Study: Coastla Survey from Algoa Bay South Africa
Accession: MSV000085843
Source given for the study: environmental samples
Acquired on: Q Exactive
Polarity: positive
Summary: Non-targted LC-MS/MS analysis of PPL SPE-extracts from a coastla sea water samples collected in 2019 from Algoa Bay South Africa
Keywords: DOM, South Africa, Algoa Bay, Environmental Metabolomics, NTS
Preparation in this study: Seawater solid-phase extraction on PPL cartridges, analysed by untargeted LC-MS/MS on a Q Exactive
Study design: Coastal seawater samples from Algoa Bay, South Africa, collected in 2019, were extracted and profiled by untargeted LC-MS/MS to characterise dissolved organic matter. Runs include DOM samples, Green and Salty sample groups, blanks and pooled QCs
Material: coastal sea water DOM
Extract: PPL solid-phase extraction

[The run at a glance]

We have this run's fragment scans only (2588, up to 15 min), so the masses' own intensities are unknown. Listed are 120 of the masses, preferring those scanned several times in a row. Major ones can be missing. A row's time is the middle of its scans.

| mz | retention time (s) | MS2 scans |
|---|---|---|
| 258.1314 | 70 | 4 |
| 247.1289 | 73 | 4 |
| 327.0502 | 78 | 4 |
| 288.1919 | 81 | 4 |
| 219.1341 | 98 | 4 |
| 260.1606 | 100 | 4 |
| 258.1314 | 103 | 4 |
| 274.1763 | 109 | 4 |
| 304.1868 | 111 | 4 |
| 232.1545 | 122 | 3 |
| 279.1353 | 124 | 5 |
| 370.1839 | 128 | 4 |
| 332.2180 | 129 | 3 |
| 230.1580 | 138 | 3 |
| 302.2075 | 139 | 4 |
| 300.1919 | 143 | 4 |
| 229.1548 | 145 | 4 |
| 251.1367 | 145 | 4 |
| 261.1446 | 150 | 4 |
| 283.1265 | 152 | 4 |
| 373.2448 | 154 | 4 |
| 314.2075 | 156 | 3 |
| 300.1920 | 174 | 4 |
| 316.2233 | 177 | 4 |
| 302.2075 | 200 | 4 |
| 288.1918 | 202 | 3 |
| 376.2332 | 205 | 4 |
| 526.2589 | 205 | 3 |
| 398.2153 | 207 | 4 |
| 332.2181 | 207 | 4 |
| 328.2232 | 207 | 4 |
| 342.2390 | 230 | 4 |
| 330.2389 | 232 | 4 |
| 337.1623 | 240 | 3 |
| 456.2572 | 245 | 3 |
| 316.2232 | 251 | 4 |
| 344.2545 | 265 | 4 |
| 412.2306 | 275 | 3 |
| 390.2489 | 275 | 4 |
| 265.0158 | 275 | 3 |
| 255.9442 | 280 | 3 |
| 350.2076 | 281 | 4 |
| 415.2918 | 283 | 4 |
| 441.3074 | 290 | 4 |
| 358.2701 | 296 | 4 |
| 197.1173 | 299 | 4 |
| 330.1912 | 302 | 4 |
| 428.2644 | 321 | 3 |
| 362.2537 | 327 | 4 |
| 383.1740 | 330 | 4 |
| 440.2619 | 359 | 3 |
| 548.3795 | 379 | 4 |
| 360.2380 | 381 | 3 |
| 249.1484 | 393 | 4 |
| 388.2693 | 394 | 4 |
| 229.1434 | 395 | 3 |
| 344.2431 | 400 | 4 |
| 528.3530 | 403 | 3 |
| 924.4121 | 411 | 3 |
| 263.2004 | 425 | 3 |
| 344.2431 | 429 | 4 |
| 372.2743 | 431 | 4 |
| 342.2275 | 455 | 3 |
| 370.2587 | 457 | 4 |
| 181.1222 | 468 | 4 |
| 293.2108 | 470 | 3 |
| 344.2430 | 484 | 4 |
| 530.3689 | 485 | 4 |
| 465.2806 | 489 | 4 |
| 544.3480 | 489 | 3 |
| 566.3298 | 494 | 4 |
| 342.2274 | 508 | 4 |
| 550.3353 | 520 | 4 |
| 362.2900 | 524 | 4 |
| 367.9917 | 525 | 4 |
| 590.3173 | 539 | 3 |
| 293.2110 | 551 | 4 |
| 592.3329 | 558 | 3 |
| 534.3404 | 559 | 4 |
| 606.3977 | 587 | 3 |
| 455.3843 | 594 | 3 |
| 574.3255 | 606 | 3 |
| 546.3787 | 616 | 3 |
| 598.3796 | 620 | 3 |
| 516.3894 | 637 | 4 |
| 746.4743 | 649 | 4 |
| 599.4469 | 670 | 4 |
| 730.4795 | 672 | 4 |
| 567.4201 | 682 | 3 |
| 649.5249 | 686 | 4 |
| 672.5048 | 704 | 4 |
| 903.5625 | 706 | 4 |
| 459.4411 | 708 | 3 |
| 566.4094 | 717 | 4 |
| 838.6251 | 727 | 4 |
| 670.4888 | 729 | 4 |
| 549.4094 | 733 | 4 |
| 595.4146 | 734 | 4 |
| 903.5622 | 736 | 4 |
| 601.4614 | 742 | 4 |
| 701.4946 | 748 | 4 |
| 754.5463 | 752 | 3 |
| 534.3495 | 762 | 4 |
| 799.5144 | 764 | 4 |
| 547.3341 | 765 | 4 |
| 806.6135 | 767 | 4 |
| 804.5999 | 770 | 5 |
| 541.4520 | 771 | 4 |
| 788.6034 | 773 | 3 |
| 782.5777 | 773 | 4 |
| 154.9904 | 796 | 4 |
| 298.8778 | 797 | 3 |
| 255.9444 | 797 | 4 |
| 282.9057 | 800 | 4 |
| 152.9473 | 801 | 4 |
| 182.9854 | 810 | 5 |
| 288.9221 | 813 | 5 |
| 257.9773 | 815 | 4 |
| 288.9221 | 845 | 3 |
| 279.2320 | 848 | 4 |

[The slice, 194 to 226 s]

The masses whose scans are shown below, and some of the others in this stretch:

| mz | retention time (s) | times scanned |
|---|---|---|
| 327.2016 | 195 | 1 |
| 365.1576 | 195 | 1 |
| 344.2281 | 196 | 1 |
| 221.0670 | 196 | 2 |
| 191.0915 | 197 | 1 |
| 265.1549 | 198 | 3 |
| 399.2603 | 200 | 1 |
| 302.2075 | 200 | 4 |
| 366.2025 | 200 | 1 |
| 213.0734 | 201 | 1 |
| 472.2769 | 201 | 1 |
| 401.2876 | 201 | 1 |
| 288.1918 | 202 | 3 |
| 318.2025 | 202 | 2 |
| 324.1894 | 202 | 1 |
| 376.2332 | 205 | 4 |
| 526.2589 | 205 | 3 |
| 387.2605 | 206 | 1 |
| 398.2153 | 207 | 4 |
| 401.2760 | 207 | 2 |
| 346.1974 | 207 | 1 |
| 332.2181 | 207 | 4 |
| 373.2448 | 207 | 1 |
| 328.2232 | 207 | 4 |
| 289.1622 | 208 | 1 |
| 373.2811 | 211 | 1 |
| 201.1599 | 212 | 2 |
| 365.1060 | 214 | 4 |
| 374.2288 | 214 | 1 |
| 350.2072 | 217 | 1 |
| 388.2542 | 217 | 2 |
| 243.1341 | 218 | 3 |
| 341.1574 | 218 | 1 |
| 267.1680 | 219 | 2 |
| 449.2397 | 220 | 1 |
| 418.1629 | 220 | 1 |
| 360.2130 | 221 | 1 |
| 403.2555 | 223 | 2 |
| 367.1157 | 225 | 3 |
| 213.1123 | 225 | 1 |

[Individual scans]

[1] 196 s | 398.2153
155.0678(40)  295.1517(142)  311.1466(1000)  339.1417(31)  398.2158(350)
Tentatively the lipid LDGTS 8:1;O (C18H33NO7, [M+Na]+). Another ion of the same compound would help confirm this.
Peak assignments:
- 295.1517 C14H24NaO5+ loss of C4H9NO2
- 311.1466 C14H24NaO6+ loss of C4H9NO
- 398.2158 C18H33NNaO7+ precursor

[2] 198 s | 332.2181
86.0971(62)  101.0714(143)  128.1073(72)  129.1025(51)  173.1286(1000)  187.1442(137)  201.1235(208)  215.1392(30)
Ion C15H30N3O5+, likely [M+H]+ of C15H29N3O5; structure open.
Peak assignments:
- 86.0971 C5H12N+
- 101.0714 C4H9N2O+
- 128.1073 C7H14NO+
- 129.1025 C6H13N2O+
- 173.1286 C8H17N2O2+ loss of C7H13NO3
- 187.1442 C9H19N2O2+ loss of C6H11NO3
- 201.1235 C9H17N2O3+ loss of C6H13NO2
Ranked candidates for C15H29N3O5 [M+H]+:
- Thr-Val-Leu, CC(C)CC(NC(=O)C(NC(=O)C(N)C(C)O)C(C)C)C(=O)O 0.21
- Thr-Val-Ile, CCC(C)C(NC(=O)C(NC(=O)C(N)C(C)O)C(C)C)C(=O)O 0.09
- something else 0.70

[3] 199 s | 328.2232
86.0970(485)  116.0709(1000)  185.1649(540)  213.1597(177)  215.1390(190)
Ion C16H30N3O4+, likely [M+H]+ of C16H29N3O4; structure open. Likely class: Carboxylic acids and derivatives.
Peak assignments:
- 86.0970 C5H12N+
- 116.0709 C5H10NO2+
- 185.1649 C10H21N2O+ loss of C6H9NO3
- 213.1597 C11H21N2O2+ loss of C5H9NO2
- 215.1390 C10H19N2O3+ loss of C6H11NO
Ranked candidates for C16H29N3O4 [M+H]+:
- Ile-Val-Pro, CCC(C)C(N)C(=O)NC(C(=O)N1CCCC1C(=O)O)C(C)C 0.10
- Val-Ile-Pro, CCC(C)C(NC(=O)C(N)C(C)C)C(=O)N1CCCC1C(=O)O 0.08
- Leu-Val-Pro, CC(C)CC(N)C(=O)NC(C(=O)N1CCCC1C(=O)O)C(C)C 0.06
- Val-Leu-Pro, CC(C)CC(NC(=O)C(N)C(C)C)C(=O)N1CCCC1C(=O)O 0.04
- something else 0.72

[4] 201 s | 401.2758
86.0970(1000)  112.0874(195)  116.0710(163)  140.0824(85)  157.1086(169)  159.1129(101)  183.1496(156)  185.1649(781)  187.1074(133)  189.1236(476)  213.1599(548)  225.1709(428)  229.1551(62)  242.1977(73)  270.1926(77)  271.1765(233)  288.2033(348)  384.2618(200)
Tentative composition C19H37N4O5+.
Peak assignments:
- 86.0970 C5H12N+
- 112.0874 C5H10N3+
- 116.0710 C5H10NO2+
- 140.0824 C6H10N3O+
- 157.1086 C6H13N4O+
- 159.1129 C7H15N2O2+
- 183.1496 C10H19N2O+
- 185.1649 C10H21N2O+
- 187.1074 C8H15N2O3+
- 189.1236 C8H17N2O3+
- 213.1599 C11H21N2O2+ loss of C8H16N2O3
- 225.1709 C11H21N4O+ loss of C8H16O4
- 229.1551 C11H21N2O3+ loss of C8H16N2O2
- 271.1765 C12H23N4O3+ loss of C7H14O2

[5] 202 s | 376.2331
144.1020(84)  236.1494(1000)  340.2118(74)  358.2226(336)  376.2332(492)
Appears at about the same time as scan 1, and the two masses fit one molecule, C18H33NO7, as [M+Na]+ there and [M+H]+ here. Tentatively the lipid LDGTS 8:1;O (C18H33NO7, [M+H]+).
Peak assignments:
- 144.1020 C7H14NO2+
- 236.1494 C10H22NO5+ loss of C8H12O2
- 340.2118 C18H30NO5+ loss of 2 H2O
- 358.2226 C18H32NO6+ loss of H2O
- 376.2332 C18H34NO7+ precursor

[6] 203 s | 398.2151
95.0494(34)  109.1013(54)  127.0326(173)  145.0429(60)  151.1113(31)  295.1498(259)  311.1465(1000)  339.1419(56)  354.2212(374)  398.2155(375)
Tentatively the lipid LDGTS 8:1;O (C18H33NO7, [M+Na]+). Another ion of the same compound would help confirm this.
Peak assignments:
- 109.1013 C8H13+
- 311.1465 C14H24NaO6+ loss of C4H9NO
- 339.1419 C15H24NaO7+ loss of C3H9N
- 398.2155 C18H33NNaO7+ precursor

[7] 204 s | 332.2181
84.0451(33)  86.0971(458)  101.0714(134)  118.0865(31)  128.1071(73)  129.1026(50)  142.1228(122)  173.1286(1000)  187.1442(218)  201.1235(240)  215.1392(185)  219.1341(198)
Ion C15H30N3O5+, likely [M+H]+ of C15H29N3O5; structure open.
Peak assignments:
- 86.0971 C5H12N+
- 101.0714 C4H9N2O+
- 128.1071 C7H14NO+
- 129.1026 C6H13N2O+
- 142.1228 C8H16NO+ loss of C7H14N2O4
- 173.1286 C8H17N2O2+ loss of C7H13NO3
- 187.1442 C9H19N2O2+ loss of C6H11NO3
- 201.1235 C9H17N2O3+ loss of C6H13NO2
- 215.1392 C10H19N2O3+ loss of C5H11NO2
- 219.1341 C9H19N2O4+ loss of C6H11NO
Ranked candidates for C15H29N3O5 [M+H]+:
- Thr-Val-Leu, CC(C)CC(NC(=O)C(NC(=O)C(N)C(C)O)C(C)C)C(=O)O 0.20
- Thr-Val-Ile, CCC(C)C(NC(=O)C(NC(=O)C(N)C(C)O)C(C)C)C(=O)O 0.14
- something else 0.66

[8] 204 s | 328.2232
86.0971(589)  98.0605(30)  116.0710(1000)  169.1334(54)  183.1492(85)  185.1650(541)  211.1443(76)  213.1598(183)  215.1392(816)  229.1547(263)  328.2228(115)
Ion C16H30N3O4+, likely [M+H]+ of C16H29N3O4; structure open. Likely class: Carboxylic acids and derivatives.
Peak assignments:
- 86.0971 C5H12N+
- 116.0710 C5H10NO2+
- 169.1334 C9H17N2O+ loss of C7H13NO3
- 183.1492 C10H19N2O+ loss of C6H11NO3
- 185.1650 C10H21N2O+ loss of C6H9NO3
- 211.1443 C11H19N2O2+ loss of C5H11NO2
- 213.1598 C11H21N2O2+ loss of C5H9NO2
- 215.1392 C10H19N2O3+ loss of C6H11NO
- 229.1547 C11H21N2O3+ loss of C5H9NO
- 328.2228 C16H30N3O4+ precursor

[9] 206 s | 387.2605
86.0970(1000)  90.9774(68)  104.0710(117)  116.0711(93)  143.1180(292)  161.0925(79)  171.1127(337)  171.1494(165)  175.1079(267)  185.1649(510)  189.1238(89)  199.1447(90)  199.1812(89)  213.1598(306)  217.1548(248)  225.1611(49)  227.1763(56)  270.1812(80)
Ion C18H35N4O5+, likely [M+H]+ of C18H34N4O5; structure open.
Peak assignments:
- 86.0970 C5H12N+
- 104.0710 C4H10NO2+
- 116.0711 C5H10NO2+
- 143.1180 C7H15N2O+
- 161.0925 C6H13N2O3+
- 171.1127 C8H15N2O2+
- 171.1494 C9H19N2O+
- 175.1079 C7H15N2O3+
- 185.1649 C10H21N2O+
- 189.1238 C8H17N2O3+ loss of C10H18N2O2
- 199.1447 C10H19N2O2+ loss of C8H16N2O3
- 199.1812 C11H23N2O+ loss of C7H12N2O4
- 213.1598 C11H21N2O2+ loss of C7H14N2O3
- 217.1548 C10H21N2O3+ loss of C8H14N2O2
- 227.1763 C12H23N2O2+ loss of C6H12N2O3
- 270.1812 C13H24N3O3+ loss of C5H11NO2

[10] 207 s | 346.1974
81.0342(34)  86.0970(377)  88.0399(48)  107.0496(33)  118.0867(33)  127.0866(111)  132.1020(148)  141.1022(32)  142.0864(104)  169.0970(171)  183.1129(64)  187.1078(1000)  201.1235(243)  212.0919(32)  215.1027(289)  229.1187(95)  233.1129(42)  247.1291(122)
Ion C15H28N3O6+, likely [M+H]+ of C15H27N3O6; structure open. Likely class: Polypeptides.
Peak assignments:
- 86.0970 C5H12N+
- 88.0399 C3H6NO2+
- 127.0866 C6H11N2O+
- 132.1020 C6H14NO2+
- 142.0864 C7H12NO2+
- 169.0970 C8H13N2O2+ loss of C7H15NO4
- 183.1129 C9H15N2O2+ loss of C6H13NO4
- 187.1078 C8H15N2O3+ loss of C7H13NO3
- 201.1235 C9H17N2O3+ loss of C6H11NO3
- 215.1027 C9H15N2O4+ loss of C6H13NO2
- 229.1187 C10H17N2O4+ loss of C5H11NO2
- 233.1129 C9H17N2O5+ loss of C6H11NO
- 247.1291 C10H19N2O5+ loss of C5H9NO
Ranked candidates for C15H27N3O6 [M+H]+:
- Val-Asp-Ile, CCC(C)C(NC(=O)C(CC(=O)O)NC(=O)C(N)C(C)C)C(=O)O 0.06
- Asp-Val-Ile, CCC(C)C(NC(=O)C(NC(=O)C(N)CC(=O)O)C(C)C)C(=O)O 0.04
- Leu-Asp-Val, CC(C)CC(N)C(=O)NC(CC(=O)O)C(=O)NC(C(=O)O)C(C)C 0.04
- Val-Asp-Leu, CC(C)CC(NC(=O)C(CC(=O)O)NC(=O)C(N)C(C)C)C(=O)O 0.03
- Asp-Val-Leu, CC(C)CC(NC(=O)C(NC(=O)C(N)CC(=O)O)C(C)C)C(=O)O 0.03
- something else 0.80

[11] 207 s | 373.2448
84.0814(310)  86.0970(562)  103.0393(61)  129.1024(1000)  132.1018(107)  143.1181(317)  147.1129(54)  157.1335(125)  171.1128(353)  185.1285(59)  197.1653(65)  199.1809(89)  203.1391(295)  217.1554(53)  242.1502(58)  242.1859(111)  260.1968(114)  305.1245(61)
Ion C17H33N4O5+, likely [M+H]+ of C17H32N4O5; structure open.
Peak assignments:
- 84.0814 C5H10N+
- 86.0970 C5H12N+
- 103.0393 C4H7O3+
- 129.1024 C6H13N2O+
- 132.1018 C6H14NO2+
- 143.1181 C7H15N2O+
- 147.1129 C6H15N2O2+
- 157.1335 C8H17N2O+
- 171.1128 C8H15N2O2+
- 185.1285 C9H17N2O2+ loss of C8H16N2O3
- 197.1653 C11H21N2O+ loss of C6H12N2O4
- 199.1809 C11H23N2O+ loss of C6H10N2O4
- 203.1391 C9H19N2O3+ loss of C8H14N2O2
- 217.1554 C10H21N2O3+ loss of C7H12N2O2
- 242.1502 C11H20N3O3+ loss of C6H13NO2
- 242.1859 C12H24N3O2+ loss of C5H9NO3
- 260.1968 C12H26N3O3+ loss of C5H7NO2

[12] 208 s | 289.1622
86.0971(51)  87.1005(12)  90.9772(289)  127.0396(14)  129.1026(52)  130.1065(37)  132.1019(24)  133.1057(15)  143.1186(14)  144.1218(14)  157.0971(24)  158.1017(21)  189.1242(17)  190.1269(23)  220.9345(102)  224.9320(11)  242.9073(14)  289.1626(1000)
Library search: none. No formula scored well. By mass alone: 157.0971 C7H13N2O2+, 132.1019 C6H14NO2+, 129.1026 C6H13N2O+, 86.0971 C5H12N+. Possible markers: 86.0971 (leucine or isoleucine immonium).

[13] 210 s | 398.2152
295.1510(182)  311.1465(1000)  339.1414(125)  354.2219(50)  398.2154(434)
Tentatively the lipid LDGTS 8:1;O (C18H33NO7, [M+Na]+). Another ion of the same compound would help confirm this.
Peak assignments:
- 295.1510 C14H24NaO5+ loss of C4H9NO2
- 311.1465 C14H24NaO6+ loss of C4H9NO
- 339.1414 C15H24NaO7+ loss of C3H9N
- 398.2154 C18H33NNaO7+ precursor

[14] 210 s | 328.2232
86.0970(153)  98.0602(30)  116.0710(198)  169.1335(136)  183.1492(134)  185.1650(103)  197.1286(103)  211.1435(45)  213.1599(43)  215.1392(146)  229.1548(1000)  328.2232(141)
Ion C16H30N3O4+, likely [M+H]+ of C16H29N3O4; structure open.
Peak assignments:
- 86.0970 C5H12N+
- 116.0710 C5H10NO2+
- 169.1335 C9H17N2O+ loss of C7H13NO3
- 183.1492 C10H19N2O+ loss of C6H11NO3
- 185.1650 C10H21N2O+ loss of C6H9NO3
- 197.1286 C10H17N2O2+ loss of C6H13NO2
- 211.1435 C11H19N2O2+ loss of C5H11NO2
- 213.1599 C11H21N2O2+ loss of C5H9NO2
- 215.1392 C10H19N2O3+ loss of C6H11NO
- 229.1548 C11H21N2O3+ loss of C5H9NO
- 328.2232 C16H30N3O4+ precursor

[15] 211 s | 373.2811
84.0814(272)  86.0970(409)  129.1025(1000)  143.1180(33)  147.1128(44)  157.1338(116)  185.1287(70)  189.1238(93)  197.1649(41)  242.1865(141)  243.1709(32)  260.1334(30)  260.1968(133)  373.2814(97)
[M+H]+ of C18H36N4O4; a weak lead is Lys-Ile-Leu, CCC(C)C(NC(=O)C(N)CCCCN)C(=O)NC(CC(C)C)C(=O)O or something close to it.
Peak assignments:
- 84.0814 C5H10N+
- 86.0970 C5H12N+
- 129.1025 C6H13N2O+
- 147.1128 C6H15N2O2+
- 157.1338 C8H17N2O+
- 185.1287 C9H17N2O2+ loss of C9H20N2O2
- 189.1238 C8H17N2O3+ loss of C10H20N2O
- 197.1649 C11H21N2O+ loss of C7H16N2O3
- 242.1865 C12H24N3O2+ loss of C6H13NO2
- 260.1968 C12H26N3O3+ loss of C6H11NO
- 373.2814 C18H37N4O4+ precursor

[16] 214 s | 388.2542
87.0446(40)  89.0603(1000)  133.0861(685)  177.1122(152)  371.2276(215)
C16H34O9, seen as [M+NH4]+; assigned to Octaethylene glycol, OCCOCCOCCOCCOCCOCCOCCOCCO.
Peak assignments:
- 89.0603 C4H9O2+
- 133.0861 C6H13O3+
- 177.1122 C8H17O4+
- 371.2276 C16H35O9+ loss of NH3
Ranked candidates for C16H34O9 [M+NH4]+:
- Octaethylene glycol, OCCOCCOCCOCCOCCOCCOCCOCCO 0.91
- something else 0.09

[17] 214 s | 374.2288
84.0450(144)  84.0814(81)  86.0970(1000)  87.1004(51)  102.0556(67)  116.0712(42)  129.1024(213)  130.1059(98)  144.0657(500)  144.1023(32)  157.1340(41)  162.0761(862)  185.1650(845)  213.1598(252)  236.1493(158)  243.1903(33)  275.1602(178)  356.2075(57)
Ion C17H32N3O6+, likely [M+H]+ of C17H31N3O6; structure open.
Peak assignments:
- 84.0450 C4H6NO+
- 84.0814 C5H10N+
- 86.0970 C5H12N+
- 102.0556 C4H8NO2+
- 116.0712 C5H10NO2+
- 129.1024 C6H13N2O+
- 144.0657 C6H10NO3+
- 157.1340 C8H17N2O+
- 162.0761 C6H12NO4+
- 185.1650 C10H21N2O+ loss of C7H11NO5
- 213.1598 C11H21N2O2+ loss of C6H11NO4
- 236.1493 C10H22NO5+ loss of C7H10N2O
- 275.1602 C12H23N2O5+ loss of C5H9NO

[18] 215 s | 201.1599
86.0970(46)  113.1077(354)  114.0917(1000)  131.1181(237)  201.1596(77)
Ion C10H21N2O2+, likely [M+H]+ of C10H20N2O2; structure open.
Peak assignments:
- 86.0970 C5H12N+ loss of C5H9NO2
- 113.1077 C6H13N2+ loss of C4H8O2
- 114.0917 C6H12NO+ loss of C4H9NO
- 131.1181 C6H15N2O+ loss of C4H6O
- 201.1596 C10H21N2O2+ precursor

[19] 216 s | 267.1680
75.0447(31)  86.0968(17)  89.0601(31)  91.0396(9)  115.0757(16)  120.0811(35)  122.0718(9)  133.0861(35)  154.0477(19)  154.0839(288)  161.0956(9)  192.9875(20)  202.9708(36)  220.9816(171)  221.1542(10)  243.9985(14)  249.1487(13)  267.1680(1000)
Leucylleucine, CC(C)CC(N)C(=O)NC(CC(C)C)C(=O)O or a close isomer (C12H24N2O3, [M+Na]+).
Peak assignments:
- 75.0447 C3H7O2+ loss of C9H17N2NaO
- 86.0968 C5H12N+ loss of C7H12NNaO3
- 115.0757 C6H11O2+ loss of C6H13N2NaO
- 120.0811 C8H10N+
- 154.0477 C5H9NNaO3+ loss of C7H15N
- 154.0839 C6H13NNaO2+ loss of C6H11NO
- 267.1680 C12H24N2NaO3+ precursor
Ranked candidates for C12H24N2O3 [M+Na]+:
- Leucylleucine, CC(C)CC(N)C(=O)NC(CC(C)C)C(=O)O 0.12
- something else 0.88

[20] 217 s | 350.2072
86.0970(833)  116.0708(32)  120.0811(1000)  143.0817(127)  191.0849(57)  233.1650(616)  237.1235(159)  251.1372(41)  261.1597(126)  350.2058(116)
[M+H]+ of C18H27N3O4; a weak lead is Phe-Ile-Ala, CCC(C)C(NC(=O)C(N)Cc1ccccc1)C(=O)NC(C)C(=O)O or something close to it. Likely class: Polypeptides.
Peak assignments:
- 86.0970 C5H12N+
- 120.0811 C8H10N+
- 143.0817 C6H11N2O2+
- 191.0849 C15H11+
- 233.1650 C14H21N2O+ loss of C4H7NO3
- 237.1235 C12H17N2O3+ loss of C6H11NO
- 261.1597 C15H21N2O2+ loss of C3H7NO2
- 350.2058 C18H28N3O4+ precursor
Ranked candidates for C18H27N3O4 [M+H]+:
- Phe-Ile-Ala, CCC(C)C(NC(=O)C(N)Cc1ccccc1)C(=O)NC(C)C(=O)O 0.06
- Leu-Phe-Ala, CC(C)CC(N)C(=O)NC(Cc1ccccc1)C(=O)NC(C)C(=O)O 0.06
- Ile-Phe-Ala, CCC(C)C(N)C(=O)NC(Cc1ccccc1)C(=O)NC(C)C(=O)O 0.04
- Phe-Ala-Ile, CCC(C)C(NC(=O)C(C)NC(=O)C(N)Cc1ccccc1)C(=O)O 0.03
- something else 0.81

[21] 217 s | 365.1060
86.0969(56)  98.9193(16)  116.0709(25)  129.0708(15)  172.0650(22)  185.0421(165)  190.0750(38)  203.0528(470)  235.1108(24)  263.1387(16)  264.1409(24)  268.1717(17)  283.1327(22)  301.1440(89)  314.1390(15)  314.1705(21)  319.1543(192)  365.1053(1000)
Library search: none. No formula scored well. Neutral losses: C6H10O5 to 203.0528, C6H12O6 to 185.0421. By mass alone: 116.0709 C5H10NO2+, 86.0969 C5H12N+.

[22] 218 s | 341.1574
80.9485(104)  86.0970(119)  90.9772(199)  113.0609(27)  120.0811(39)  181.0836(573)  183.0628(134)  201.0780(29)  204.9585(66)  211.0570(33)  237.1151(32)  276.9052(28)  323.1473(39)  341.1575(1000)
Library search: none. No formula scored well. By mass alone: 120.0811 C8H10N+, 86.0970 C5H12N+. Possible markers: 86.0970 (leucine or isoleucine immonium).

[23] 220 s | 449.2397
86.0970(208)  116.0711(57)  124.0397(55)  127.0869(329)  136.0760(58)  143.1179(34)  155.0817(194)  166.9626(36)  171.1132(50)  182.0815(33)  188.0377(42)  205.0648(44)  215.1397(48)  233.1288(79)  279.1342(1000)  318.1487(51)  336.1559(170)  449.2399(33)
Ion C22H33N4O6+, likely [M+H]+ of C22H32N4O6; structure open. Likely class: Polypeptides.
Peak assignments:
- 86.0970 C5H12N+
- 116.0711 C5H10NO2+
- 124.0397 C6H6NO2+
- 127.0869 C6H11N2O+
- 136.0760 C8H10NO+
- 155.0817 C7H11N2O2+
- 171.1132 C8H15N2O2+
- 205.0648 C15H9O+
- 215.1397 C10H19N2O3+
- 233.1288 C13H17N2O2+
- 279.1342 C14H19N2O4+ loss of C8H14N2O2
- 318.1487 C21H20NO2+
- 336.1559 C16H22N3O5+ loss of C6H11NO
- 449.2399 C22H33N4O6+ precursor
Ranked candidates for C22H32N4O6 [M+H]+:
- CC(C)CC(N)C(=O)NCC(=O)N1CCCC1C(=O)NC(Cc1ccc(O)cc1)C(=O)O (in silico) 0.13
- CCC(C)C(N)C(=O)NCC(=O)N1CCCC1C(=O)NC(Cc1ccc(O)cc1)C(=O)O (in silico) 0.10
- something else 0.77

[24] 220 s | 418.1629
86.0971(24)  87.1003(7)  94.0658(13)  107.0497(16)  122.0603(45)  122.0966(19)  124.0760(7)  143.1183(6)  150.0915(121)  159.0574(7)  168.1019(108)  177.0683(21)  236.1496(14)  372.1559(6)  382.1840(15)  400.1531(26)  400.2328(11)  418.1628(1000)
Ion C19H29ClNO7+, likely [M+H]+ of C19H28ClNO7; structure open.
Peak assignments:
- 86.0971 C5H12N+
- 94.0658 C6H8N+
- 107.0497 C7H7O+
- 122.0603 C7H8NO+
- 122.0966 C8H12N+
- 124.0760 C7H10NO+
- 150.0915 C9H12NO+
- 159.0574 C8H12ClO+
- 168.1019 C9H14NO2+
- 177.0683 C8H14ClO2+
- 236.1496 C10H22NO5+ loss of C9H7ClO2
- 400.1531 C19H27ClNO6+ loss of H2O
- 418.1628 C19H29ClNO7+ precursor

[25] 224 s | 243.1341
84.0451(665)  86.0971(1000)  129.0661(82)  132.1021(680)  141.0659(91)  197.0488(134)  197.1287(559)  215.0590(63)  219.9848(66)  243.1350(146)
Ion formula C11H19N2O4+; adduct and structure open.
Peak assignments:
- 84.0451 C4H6NO+ loss of C7H13NO3
- 86.0971 C5H12N+ loss of C6H7NO4
- 129.0661 C5H9N2O2+ loss of C6H10O2
- 132.1021 C6H14NO2+ loss of C5H5NO2
- 141.0659 C6H9N2O2+ loss of C5H10O2
- 197.1287 C10H17N2O2+ loss of CH2O2
- 243.1350 C11H19N2O4+ precursor

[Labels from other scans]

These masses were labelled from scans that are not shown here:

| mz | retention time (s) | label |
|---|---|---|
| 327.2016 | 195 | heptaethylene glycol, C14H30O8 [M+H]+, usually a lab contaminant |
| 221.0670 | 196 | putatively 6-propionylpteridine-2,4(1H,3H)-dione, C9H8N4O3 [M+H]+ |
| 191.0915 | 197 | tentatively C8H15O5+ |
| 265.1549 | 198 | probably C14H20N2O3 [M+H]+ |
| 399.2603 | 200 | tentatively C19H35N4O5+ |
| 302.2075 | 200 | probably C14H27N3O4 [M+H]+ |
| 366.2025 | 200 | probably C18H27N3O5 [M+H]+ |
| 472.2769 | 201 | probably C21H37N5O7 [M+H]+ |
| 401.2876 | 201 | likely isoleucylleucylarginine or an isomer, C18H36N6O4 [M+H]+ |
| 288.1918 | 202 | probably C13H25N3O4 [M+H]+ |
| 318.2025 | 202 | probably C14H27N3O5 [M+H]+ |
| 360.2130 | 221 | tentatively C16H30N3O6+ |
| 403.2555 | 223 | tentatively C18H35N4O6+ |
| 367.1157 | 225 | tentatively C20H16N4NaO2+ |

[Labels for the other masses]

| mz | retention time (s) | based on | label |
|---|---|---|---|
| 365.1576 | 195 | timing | probably [M+K]+ of the molecule that gives 327.2016 (heptaethylene glycol), usually a lab contaminant |
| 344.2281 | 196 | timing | probably [M+NH4]+ of the molecule that gives 327.2016 (heptaethylene glycol), usually a lab contaminant |
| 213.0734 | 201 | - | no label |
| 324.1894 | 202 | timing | probably [M+Na]+ of the molecule that gives 302.2075 (C14H27N3O4) |
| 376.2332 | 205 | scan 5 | tentatively LDGTS 8:1;O, C18H33NO7 [M+H]+ |
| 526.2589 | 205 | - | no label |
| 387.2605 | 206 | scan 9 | probably C18H34N4O5 [M+H]+ |
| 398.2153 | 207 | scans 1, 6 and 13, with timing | probably [M+Na]+ of the molecule that gives 376.2332 (tentatively LDGTS 8:1;O) |
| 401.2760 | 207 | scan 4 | tentatively C19H37N4O5+ |
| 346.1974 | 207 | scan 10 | probably C15H27N3O6 [M+H]+ |
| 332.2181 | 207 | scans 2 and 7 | probably C15H29N3O5 [M+H]+ |
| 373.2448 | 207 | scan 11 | probably C17H32N4O5 [M+H]+ |
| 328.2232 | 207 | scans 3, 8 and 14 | probably C16H29N3O4 [M+H]+ |
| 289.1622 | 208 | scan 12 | no label |
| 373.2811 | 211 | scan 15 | tentatively Lys-Ile-Leu or an isomer, C18H36N4O4 [M+H]+ |
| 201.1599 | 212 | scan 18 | probably C10H20N2O2 [M+H]+ |
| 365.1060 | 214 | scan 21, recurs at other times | no label (perhaps background, or a peak's tail) |
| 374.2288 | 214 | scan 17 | probably C17H31N3O6 [M+H]+ |
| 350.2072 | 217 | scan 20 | tentatively Phe-Ile-Ala or an isomer, C18H27N3O4 [M+H]+ |
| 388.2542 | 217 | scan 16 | Octaethylene glycol, C16H34O9 [M+NH4]+, usually a lab contaminant |
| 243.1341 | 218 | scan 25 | C11H19N2O4+ |
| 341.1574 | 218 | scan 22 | no label |
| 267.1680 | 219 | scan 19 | Leucylleucine or an isomer, C12H24N2O3 [M+Na]+ |
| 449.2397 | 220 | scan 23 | probably C22H32N4O6 [M+H]+ |
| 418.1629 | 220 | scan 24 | probably C19H28ClNO7 [M+H]+ |
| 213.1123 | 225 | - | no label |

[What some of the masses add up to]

- At 195 s, 3 masses probably come from one molecule, heptaethylene glycol (C14H30O8), usually a lab contaminant: 327.2016 [M+H]+, 344.2281 [M+NH4]+ and 365.1576 [M+K]+.
- At 200 s, 2 masses probably come from one molecule, C14H27N3O4: 302.2075 [M+H]+ and 324.1894 [M+Na]+.
- At 205 s, 2 masses probably come from one molecule, tentatively LDGTS 8:1;O (C18H33NO7): 376.2332 [M+H]+ and 398.2153 [M+Na]+.